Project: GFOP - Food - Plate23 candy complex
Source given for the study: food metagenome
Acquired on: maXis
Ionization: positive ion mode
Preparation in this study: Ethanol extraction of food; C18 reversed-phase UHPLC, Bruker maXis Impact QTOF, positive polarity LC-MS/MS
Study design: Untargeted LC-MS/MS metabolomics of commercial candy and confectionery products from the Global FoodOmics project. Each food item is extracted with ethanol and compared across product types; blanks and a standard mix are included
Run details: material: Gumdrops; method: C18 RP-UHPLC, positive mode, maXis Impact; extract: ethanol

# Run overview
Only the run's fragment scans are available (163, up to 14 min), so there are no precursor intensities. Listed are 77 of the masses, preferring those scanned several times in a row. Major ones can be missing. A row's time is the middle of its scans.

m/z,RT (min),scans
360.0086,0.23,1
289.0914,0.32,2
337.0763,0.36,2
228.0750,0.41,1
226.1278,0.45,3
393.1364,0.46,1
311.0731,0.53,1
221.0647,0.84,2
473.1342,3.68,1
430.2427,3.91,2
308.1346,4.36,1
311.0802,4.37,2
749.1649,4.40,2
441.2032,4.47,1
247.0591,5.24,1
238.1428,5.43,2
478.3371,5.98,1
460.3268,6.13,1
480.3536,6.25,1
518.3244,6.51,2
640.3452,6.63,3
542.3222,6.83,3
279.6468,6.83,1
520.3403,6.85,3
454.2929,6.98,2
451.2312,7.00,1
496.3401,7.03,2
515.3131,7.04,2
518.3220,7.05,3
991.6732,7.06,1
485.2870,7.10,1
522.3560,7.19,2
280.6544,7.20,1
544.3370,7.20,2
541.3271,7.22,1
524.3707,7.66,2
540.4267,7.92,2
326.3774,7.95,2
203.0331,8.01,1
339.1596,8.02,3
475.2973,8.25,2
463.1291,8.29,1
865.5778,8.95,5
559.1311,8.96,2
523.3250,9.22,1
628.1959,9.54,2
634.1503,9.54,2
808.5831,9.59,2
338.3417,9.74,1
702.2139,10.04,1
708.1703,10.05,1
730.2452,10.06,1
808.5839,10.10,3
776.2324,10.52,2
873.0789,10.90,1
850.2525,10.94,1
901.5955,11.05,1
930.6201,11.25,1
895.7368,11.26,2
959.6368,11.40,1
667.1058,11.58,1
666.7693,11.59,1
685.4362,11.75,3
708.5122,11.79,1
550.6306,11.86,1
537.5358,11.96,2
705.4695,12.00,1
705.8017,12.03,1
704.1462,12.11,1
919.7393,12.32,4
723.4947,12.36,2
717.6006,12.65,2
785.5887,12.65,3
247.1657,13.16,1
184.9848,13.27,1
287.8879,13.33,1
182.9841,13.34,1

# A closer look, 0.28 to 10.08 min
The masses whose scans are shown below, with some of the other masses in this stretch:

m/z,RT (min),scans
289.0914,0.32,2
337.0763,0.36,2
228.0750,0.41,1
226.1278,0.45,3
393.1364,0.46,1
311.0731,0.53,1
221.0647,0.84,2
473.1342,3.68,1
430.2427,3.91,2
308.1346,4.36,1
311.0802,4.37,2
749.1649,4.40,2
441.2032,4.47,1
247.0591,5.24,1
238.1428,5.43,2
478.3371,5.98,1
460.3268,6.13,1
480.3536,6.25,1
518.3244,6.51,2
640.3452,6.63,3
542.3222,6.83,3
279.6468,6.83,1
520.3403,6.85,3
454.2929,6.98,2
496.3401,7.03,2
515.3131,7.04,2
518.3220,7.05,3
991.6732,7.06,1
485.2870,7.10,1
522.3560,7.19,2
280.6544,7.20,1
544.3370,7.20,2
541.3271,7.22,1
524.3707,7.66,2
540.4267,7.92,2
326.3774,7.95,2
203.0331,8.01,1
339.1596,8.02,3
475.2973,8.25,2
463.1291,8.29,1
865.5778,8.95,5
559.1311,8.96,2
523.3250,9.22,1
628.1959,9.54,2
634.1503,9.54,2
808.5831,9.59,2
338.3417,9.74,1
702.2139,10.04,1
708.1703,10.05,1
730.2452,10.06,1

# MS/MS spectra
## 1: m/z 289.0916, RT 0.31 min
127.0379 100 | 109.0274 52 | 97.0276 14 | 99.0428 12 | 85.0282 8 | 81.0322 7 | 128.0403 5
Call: Composition C12H17O8+; not identified further.
Assigned peaks: m/z 127.0379 C6H7O3+ (loss of C6H10O5); m/z 109.0274 C6H5O2+ (loss of C6H12O6); m/z 99.0428 C5H7O2+ (loss of C7H10O6); m/z 97.0276 C5H5O2+ (loss of C7H12O6); m/z 85.0282 C4H5O2+; m/z 81.0322 C5H5O+

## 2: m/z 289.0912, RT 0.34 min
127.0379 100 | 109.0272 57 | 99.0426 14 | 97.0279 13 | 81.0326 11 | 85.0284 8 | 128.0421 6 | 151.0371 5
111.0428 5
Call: Composition C12H17O8+; not identified further.
Assigned peaks: m/z 151.0371 C8H7O3+ (loss of C4H10O5); m/z 127.0379 C6H7O3+ (loss of C6H10O5); m/z 111.0428 C6H7O2+ (loss of C6H10O6); m/z 109.0272 C6H5O2+ (loss of C6H12O6); m/z 99.0426 C5H7O2+ (loss of C7H10O6); m/z 97.0279 C5H5O2+ (loss of C7H12O6); m/z 85.0284 C4H5O2+; m/z 81.0326 C5H5O+

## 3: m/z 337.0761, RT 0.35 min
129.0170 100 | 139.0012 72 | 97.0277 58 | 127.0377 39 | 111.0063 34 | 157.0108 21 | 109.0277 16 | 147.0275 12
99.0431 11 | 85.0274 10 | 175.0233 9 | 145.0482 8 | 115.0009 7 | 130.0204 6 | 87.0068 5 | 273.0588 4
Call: Composition C12H17O11+; not identified further.
Assigned peaks: m/z 273.0588 C11H13O8+ (loss of CH2O2 + H2O); m/z 157.0108 C6H5O5+ (loss of C6H12O6); m/z 147.0275 C5H7O5+ (loss of C7H10O6); m/z 145.0482 C6H9O4+ (loss of C6H8O7); m/z 129.0170 C5H5O4+; m/z 127.0377 C6H7O3+; m/z 115.0009 C4H3O4+; m/z 111.0063 C5H3O3+; m/z 109.0277 C6H5O2+; m/z 99.0431 C5H7O2+; m/z 97.0277 C5H5O2+; m/z 87.0068 C3H3O3+; m/z 85.0274 C4H5O2+

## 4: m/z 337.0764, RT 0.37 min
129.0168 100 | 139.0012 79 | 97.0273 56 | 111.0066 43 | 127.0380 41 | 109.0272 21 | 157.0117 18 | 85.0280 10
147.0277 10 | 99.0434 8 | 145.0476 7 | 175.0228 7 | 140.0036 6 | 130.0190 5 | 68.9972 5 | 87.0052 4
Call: Composition C12H17O11+; not identified further.
Assigned peaks: m/z 175.0228 C6H7O6+ (loss of C6H10O5); m/z 157.0117 C6H5O5+ (loss of C6H12O6); m/z 147.0277 C5H7O5+ (loss of C7H10O6); m/z 145.0476 C6H9O4+ (loss of C6H8O7); m/z 129.0168 C5H5O4+; m/z 127.0380 C6H7O3+; m/z 111.0066 C5H3O3+; m/z 109.0272 C6H5O2+; m/z 99.0434 C5H7O2+; m/z 97.0273 C5H5O2+; m/z 85.0280 C4H5O2+; m/z 68.9972 C3HO2+

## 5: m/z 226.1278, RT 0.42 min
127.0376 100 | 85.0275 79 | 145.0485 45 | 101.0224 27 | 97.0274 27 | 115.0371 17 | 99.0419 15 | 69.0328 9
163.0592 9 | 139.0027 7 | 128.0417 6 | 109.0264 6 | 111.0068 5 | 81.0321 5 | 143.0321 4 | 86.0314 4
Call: Likely formula C8H16O6 ([M+NH4]+, ion C8H20NO6+). Class: Organooxygen compounds.
Candidates for C8H16O6 [M+NH4]+, with the chance of each: Eleutheroside C, CCOC1OC(CO)C(O)C(O)C1O, p=45%; Ethyl beta-d-galactofuranoside, CCOC1OC(C(O)CO)C(O)C1O, p=13%; something else, p=42%
Assigned peaks: m/z 163.0592 C6H11O5+; m/z 145.0485 C6H9O4+; m/z 127.0376 C6H7O3+; m/z 115.0371 C5H7O3+; m/z 111.0068 C5H3O3+; m/z 109.0264 C6H5O2+; m/z 101.0224 C4H5O3+; m/z 97.0274 C5H5O2+; m/z 85.0275 C4H5O2+; m/z 81.0321 C5H5O+; m/z 69.0328 C4H5O+

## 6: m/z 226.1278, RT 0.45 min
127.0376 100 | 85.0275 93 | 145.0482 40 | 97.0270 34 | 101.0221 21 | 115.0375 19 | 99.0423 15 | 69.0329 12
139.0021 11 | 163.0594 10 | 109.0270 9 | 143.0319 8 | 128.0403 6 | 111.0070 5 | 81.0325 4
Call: Likely formula C8H16O6 ([M+NH4]+, ion C8H20NO6+). Class: Organooxygen compounds.
Candidates for C8H16O6 [M+NH4]+, with the chance of each: Eleutheroside C, CCOC1OC(CO)C(O)C(O)C1O, p=45%; Ethyl beta-d-galactofuranoside, CCOC1OC(C(O)CO)C(O)C1O, p=13%; something else, p=42%
Assigned peaks: m/z 163.0594 C6H11O5+; m/z 145.0482 C6H9O4+; m/z 127.0376 C6H7O3+; m/z 115.0375 C5H7O3+; m/z 111.0070 C5H3O3+; m/z 109.0270 C6H5O2+; m/z 101.0221 C4H5O3+; m/z 99.0423 C5H7O2+; m/z 97.0270 C5H5O2+; m/z 85.0275 C4H5O2+; m/z 81.0325 C5H5O+; m/z 69.0329 C4H5O+

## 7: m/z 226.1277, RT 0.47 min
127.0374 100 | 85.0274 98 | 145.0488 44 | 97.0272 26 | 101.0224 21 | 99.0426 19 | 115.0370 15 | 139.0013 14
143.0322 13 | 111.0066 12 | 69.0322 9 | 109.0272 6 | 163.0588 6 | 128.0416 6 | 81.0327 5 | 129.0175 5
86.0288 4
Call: Likely formula C8H16O6 ([M+NH4]+, ion C8H20NO6+). Class: Organooxygen compounds.
Candidates for C8H16O6 [M+NH4]+, with the chance of each: Eleutheroside C, CCOC1OC(CO)C(O)C(O)C1O, p=45%; Ethyl beta-d-galactofuranoside, CCOC1OC(C(O)CO)C(O)C1O, p=13%; something else, p=42%
Assigned peaks: m/z 163.0588 C6H11O5+; m/z 145.0488 C6H9O4+; m/z 127.0374 C6H7O3+; m/z 115.0370 C5H7O3+; m/z 111.0066 C5H3O3+; m/z 109.0272 C6H5O2+; m/z 101.0224 C4H5O3+; m/z 99.0426 C5H7O2+; m/z 97.0272 C5H5O2+; m/z 85.0274 C4H5O2+; m/z 81.0327 C5H5O+; m/z 69.0322 C4H5O+

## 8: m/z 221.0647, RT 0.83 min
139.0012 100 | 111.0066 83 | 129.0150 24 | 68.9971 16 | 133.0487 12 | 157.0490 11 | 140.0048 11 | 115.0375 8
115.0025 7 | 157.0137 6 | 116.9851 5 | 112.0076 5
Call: Likely formula C8H12O7 ([M+H]+, ion C8H13O7+). Class: Carboxylic acids and derivatives.
Candidates for C8H12O7 [M+H]+, with the chance of each: 2-(2-ethoxy-2-oxoethyl)-2-hydroxybutanedioic acid, CCOC(=O)CC(O)(CC(=O)O)C(=O)O, p=40%; Citronensauredimethylester, COC(=O)CC(O)(CC(=O)OC)C(=O)O, p=4%; 3-ethoxycarbonyl-3-hydroxypentanedioic acid, CCOC(=O)C(O)(CC(=O)O)CC(=O)O, p=3%; something else, p=53%
Assigned peaks: m/z 157.0490 C7H9O4+ (loss of CH2O2 + H2O); m/z 133.0487 C5H9O4+ (loss of C3H4O3); m/z 115.0375 C5H7O3+ (loss of C3H6O4); m/z 111.0066 C5H3O3+; m/z 68.9971 C3HO2+ (loss of C5H12O5)

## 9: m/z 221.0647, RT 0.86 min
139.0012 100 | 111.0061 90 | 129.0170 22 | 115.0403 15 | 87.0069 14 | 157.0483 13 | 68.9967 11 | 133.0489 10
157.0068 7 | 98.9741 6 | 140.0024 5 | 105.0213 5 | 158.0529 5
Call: Likely formula C8H12O7 ([M+H]+, ion C8H13O7+). Class: Carboxylic acids and derivatives.
Candidates for C8H12O7 [M+H]+, with the chance of each: 2-(2-ethoxy-2-oxoethyl)-2-hydroxybutanedioic acid, CCOC(=O)CC(O)(CC(=O)O)C(=O)O, p=40%; Citronensauredimethylester, COC(=O)CC(O)(CC(=O)OC)C(=O)O, p=4%; 3-ethoxycarbonyl-3-hydroxypentanedioic acid, CCOC(=O)C(O)(CC(=O)O)CC(=O)O, p=3%; something else, p=53%
Assigned peaks: m/z 157.0483 C7H9O4+ (loss of CH2O2 + H2O); m/z 133.0489 C5H9O4+ (loss of C3H4O3); m/z 129.0170 C5H5O4+ (loss of C3H8O3); m/z 111.0061 C5H3O3+; m/z 87.0069 C3H3O3+ (loss of C5H10O4); m/z 68.9967 C3HO2+ (loss of C5H12O5)

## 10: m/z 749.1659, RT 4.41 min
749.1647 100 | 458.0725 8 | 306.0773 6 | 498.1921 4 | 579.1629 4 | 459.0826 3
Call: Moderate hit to Acid Blue 9, CCN(Cc1cccc(S(=O)(=O)O)c1)c1ccc(C(=C2C=CC(=[N+](CC)Cc3cccc(S(=O)(=O)O)c3)C=C2)c2ccccc2S(=O)(=O)[O-])cc1; C37H36N2O9S3 as [M+H]+. The formula is firmer than the structure. Belongs to Benzenoids > Benzene and substituted derivatives.
Assigned peaks: m/z 749.1647 precursor; m/z 458.0725 C19H24NO6S3+

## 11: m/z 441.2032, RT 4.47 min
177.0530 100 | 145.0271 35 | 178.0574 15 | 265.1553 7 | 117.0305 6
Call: [M+H]+ of C24H28N2O6. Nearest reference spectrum Diferuloyl putrescine, COc1cc(C=CC(=O)NCCCCNC(=O)C=Cc2ccc(O)c(OC)c2)ccc1O; the fit is partial, so an isomer is as likely. Class: Benzenoids / Phenols.
Assigned peaks: m/z 265.1553 C19H21O+ (loss of C5H8N2O5); m/z 177.0530 C10H9O3+; m/z 145.0271 C9H5O2+

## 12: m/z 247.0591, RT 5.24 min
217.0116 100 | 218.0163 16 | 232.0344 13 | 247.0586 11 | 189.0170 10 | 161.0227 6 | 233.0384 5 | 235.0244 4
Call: C13H10O5, seen as [M+H]+. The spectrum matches Isopimpinellin, c1cc2c(OC)c3ccc(=O)oc3c(OC)c2o1 (MSI level 2). Belongs to Coumarins and derivatives.
Assigned peaks: m/z 247.0586 precursor; m/z 232.0344 C12H8O5+•; m/z 161.0227 C9H5O3+ (loss of C4H6O2)

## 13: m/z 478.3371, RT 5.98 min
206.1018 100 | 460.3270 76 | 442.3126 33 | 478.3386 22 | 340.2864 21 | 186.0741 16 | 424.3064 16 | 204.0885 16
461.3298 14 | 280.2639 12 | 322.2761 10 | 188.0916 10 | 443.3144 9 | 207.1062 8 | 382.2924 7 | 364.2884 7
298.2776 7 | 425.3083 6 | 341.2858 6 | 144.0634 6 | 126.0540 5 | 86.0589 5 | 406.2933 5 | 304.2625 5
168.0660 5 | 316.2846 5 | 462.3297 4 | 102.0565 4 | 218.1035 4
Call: Neutral losses: 2 H2O to 442.3126. Fragments with one fitting formula: 144.0634 C6H10NO3+, 126.0540 C6H8NO2+, 86.0589 C4H8NO+.

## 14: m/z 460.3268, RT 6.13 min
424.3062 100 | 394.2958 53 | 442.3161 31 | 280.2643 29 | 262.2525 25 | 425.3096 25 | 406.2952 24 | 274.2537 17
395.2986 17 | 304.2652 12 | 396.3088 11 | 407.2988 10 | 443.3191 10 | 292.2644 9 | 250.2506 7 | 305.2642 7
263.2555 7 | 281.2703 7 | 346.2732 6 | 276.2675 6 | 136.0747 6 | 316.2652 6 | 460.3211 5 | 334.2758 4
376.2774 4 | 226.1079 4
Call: Neutral losses: CH2O2 + H2O to 396.3088. Fragments with one fitting formula: 136.0747 C8H10NO+.

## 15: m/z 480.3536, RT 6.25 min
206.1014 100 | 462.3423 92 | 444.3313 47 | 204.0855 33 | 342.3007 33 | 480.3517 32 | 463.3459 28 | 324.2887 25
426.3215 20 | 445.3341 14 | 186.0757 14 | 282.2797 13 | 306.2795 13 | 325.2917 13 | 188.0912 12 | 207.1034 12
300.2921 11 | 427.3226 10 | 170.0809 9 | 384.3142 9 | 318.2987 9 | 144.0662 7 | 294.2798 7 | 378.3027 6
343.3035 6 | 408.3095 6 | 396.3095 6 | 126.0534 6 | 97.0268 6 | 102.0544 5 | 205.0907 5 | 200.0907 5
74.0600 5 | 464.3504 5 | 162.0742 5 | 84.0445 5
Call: Fragments with one fitting formula: 102.0544 C4H8NO2+, 74.0600 C3H8NO+.

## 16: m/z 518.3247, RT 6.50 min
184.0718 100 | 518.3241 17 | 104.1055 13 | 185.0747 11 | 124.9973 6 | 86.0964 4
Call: [M+H]+ of LPC 18:3, C26H48NO7P (rule-based lipid annotation). The chain is known only by its carbons and double bonds.
Assigned peaks: m/z 518.3241 precursor; m/z 184.0718 C5H15NO4P+; m/z 104.1055 C5H14NO+; m/z 86.0964 C5H12N+

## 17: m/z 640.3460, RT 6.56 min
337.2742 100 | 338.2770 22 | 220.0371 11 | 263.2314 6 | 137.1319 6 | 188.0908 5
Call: Likely formula C29H54NO12P ([M+H]+, ion C29H55NO12P+). Class: Glycerophospholipids.
Candidates for C29H54NO12P [M+H]+, with the chance of each: CCCCCC=CCC=CCCCCCCCC(=O)OC(CO)COP(=O)(O)OCCNCC1(O)OCC(O)C(O)C1O, p=19%; CCCCCC=CCC=CCCCCCCCC(=O)OCC(O)COP(=O)(O)OCCNCC1(O)OCC(O)C(O)C1O, p=18%; something else, p=63%
Assigned peaks: m/z 337.2742 C24H35N+•; m/z 188.0908 C8H14NO4+; m/z 137.1319 C10H17+

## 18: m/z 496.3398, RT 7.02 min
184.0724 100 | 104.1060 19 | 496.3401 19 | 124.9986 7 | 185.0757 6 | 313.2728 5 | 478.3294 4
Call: lysophosphatidylcholine; LPC 16:0; C24H50NO7P; [M+H]+.
Assigned peaks: m/z 496.3401 precursor; m/z 184.0724 C5H15NO4P+; m/z 124.9986 C2H6O4P+; m/z 104.1060 C5H14NO+

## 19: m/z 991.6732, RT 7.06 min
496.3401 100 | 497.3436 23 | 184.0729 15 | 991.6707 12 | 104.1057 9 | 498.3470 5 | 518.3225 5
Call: Comes out with scan 18, and the two masses fit one molecule, C24H50NO7P, as [M+H]+ there and [2M+H]+ here. That would make the ion C48H101N2O14P2+.
Assigned peaks: m/z 991.6707 precursor; m/z 518.3225 C33H44NO4+; m/z 104.1057 C5H14NO+

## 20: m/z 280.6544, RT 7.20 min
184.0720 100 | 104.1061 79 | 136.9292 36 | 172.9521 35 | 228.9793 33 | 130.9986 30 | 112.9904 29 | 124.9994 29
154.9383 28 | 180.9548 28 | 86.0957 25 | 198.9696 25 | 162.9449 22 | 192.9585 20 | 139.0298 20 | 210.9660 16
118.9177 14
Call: Unknown.

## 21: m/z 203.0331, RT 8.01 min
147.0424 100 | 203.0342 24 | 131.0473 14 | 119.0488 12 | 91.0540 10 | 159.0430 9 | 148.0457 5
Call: Composition C11H7O4+; not identified further. Class: Coumarins and derivatives.
Assigned peaks: m/z 203.0342 precursor; m/z 159.0430 C10H7O2+ (loss of CO2); m/z 147.0424 C9H7O2+ (loss of C2O2); m/z 131.0473 C9H7O+ (loss of C2O3); m/z 119.0488 C8H7O+ (loss of C3O3)

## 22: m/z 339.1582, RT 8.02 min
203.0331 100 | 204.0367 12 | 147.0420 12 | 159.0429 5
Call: [M+H]+ of C21H22O4, probably Bergamottin, CC(C)=CCCC(C)=CCOc1c2ccoc2cc2oc(=O)ccc12.
Candidates for C21H22O4 [M+H]+, with the chance of each: Bergamottin, CC(C)=CCCC(C)=CCOc1c2ccoc2cc2oc(=O)ccc12, p=72%; something else, p=28%
Assigned peaks: m/z 203.0331 C11H7O4+ (loss of C10H16); m/z 159.0429 C10H7O2+ (loss of C11H16O2); m/z 147.0420 C9H7O2+ (loss of C12H16O2)

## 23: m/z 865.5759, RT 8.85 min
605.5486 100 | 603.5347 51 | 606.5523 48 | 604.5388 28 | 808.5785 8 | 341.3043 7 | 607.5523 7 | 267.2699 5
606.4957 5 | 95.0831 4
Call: Composition C45H86O13P+; not identified further.

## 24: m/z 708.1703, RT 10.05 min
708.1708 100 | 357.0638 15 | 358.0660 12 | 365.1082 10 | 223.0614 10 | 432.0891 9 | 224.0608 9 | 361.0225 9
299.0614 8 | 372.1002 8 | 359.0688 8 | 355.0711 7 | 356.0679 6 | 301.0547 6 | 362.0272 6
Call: Level 4: C19H39N3O23P+.
Assigned peaks: m/z 708.1708 precursor; m/z 432.0891 C8H22N3O17+; m/z 365.1082 C13H22N2O8P+; m/z 358.0660 C14H17NO8P+; m/z 301.0547 C11H14N2O6P+; m/z 299.0614 C8H16N2O8P+

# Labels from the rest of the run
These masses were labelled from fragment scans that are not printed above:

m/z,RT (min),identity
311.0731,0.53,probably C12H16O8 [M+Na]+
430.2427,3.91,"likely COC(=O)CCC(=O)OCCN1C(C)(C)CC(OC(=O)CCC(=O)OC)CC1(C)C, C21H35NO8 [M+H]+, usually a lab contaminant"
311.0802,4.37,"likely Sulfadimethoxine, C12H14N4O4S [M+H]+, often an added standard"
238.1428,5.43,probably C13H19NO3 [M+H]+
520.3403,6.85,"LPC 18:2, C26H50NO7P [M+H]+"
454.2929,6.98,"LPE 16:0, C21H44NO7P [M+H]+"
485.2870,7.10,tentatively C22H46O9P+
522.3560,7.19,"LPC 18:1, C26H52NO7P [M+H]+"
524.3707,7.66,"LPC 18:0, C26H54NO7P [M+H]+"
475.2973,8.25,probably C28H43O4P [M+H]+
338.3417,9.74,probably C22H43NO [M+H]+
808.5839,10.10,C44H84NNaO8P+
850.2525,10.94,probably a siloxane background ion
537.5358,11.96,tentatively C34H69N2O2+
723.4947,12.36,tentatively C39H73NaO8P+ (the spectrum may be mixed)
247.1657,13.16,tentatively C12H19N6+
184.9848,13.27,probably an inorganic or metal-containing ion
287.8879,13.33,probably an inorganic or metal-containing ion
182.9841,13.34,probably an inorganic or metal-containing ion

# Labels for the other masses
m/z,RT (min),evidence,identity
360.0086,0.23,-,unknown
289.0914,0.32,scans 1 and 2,C12H17O8+
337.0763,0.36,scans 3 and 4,C12H17O11+
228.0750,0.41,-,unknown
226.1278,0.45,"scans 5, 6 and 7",probably C8H16O6 [M+NH4]+
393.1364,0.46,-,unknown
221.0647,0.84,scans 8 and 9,probably C8H12O7 [M+H]+
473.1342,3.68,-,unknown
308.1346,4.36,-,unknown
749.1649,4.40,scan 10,"tentatively Acid Blue 9 or an isomer, C37H36N2O9S3 [M+H]+, usually a lab contaminant"
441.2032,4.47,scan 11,"tentatively Diferuloyl putrescine or an isomer, C24H28N2O6 [M+H]+"
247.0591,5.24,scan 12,"putatively Isopimpinellin, C13H10O5 [M+H]+"
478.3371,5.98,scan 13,unknown
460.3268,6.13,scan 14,unknown
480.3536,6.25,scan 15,unknown
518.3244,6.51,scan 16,"LPC 18:3, C26H48NO7P [M+H]+"
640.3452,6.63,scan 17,probably C29H54NO12P [M+H]+
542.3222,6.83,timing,probably [M+Na]+ of the molecule that gives 520.3403 (LPC 18:2)
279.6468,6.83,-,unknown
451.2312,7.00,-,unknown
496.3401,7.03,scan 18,"LPC 16:0, C24H50NO7P [M+H]+"
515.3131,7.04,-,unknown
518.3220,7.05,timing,probably [M+Na]+ of the molecule that gives 496.3401 (LPC 16:0)
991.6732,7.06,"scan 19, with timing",probably [2M+H]+ of the molecule that gives 496.3401 (LPC 16:0)
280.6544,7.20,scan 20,unknown
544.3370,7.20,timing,probably [M+Na]+ of the molecule that gives 522.3560 (LPC 18:1)
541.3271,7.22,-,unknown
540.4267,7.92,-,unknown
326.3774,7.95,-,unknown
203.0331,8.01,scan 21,C11H7O4+
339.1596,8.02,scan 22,"likely Bergamottin, C21H22O4 [M+H]+"
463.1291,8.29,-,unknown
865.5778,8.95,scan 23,probably C45H86O13P+
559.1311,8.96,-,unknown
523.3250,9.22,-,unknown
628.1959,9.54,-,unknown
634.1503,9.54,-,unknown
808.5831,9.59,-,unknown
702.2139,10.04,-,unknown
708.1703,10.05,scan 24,C19H39N3O23P+
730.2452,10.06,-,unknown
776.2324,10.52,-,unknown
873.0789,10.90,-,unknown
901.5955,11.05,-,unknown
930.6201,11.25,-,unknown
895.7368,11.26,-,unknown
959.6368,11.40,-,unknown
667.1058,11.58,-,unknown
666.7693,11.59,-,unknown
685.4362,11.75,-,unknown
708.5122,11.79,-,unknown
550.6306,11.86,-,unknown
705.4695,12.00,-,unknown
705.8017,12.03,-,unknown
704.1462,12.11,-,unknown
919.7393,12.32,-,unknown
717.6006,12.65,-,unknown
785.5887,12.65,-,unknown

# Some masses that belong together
- At 6.85 min, 2 masses probably come from one molecule, LPC 18:2 (C26H50NO7P): 520.3403 [M+H]+ and 542.3222 [M+Na]+.
- At 7.03 min, 3 masses probably come from one molecule, LPC 16:0 (C24H50NO7P): 496.3401 [M+H]+, 518.3220 [M+Na]+ and 991.6732 [2M+H]+.
- At 7.19 min, 2 masses probably come from one molecule, LPC 18:1 (C26H52NO7P): 522.3560 [M+H]+ and 544.3370 [M+Na]+.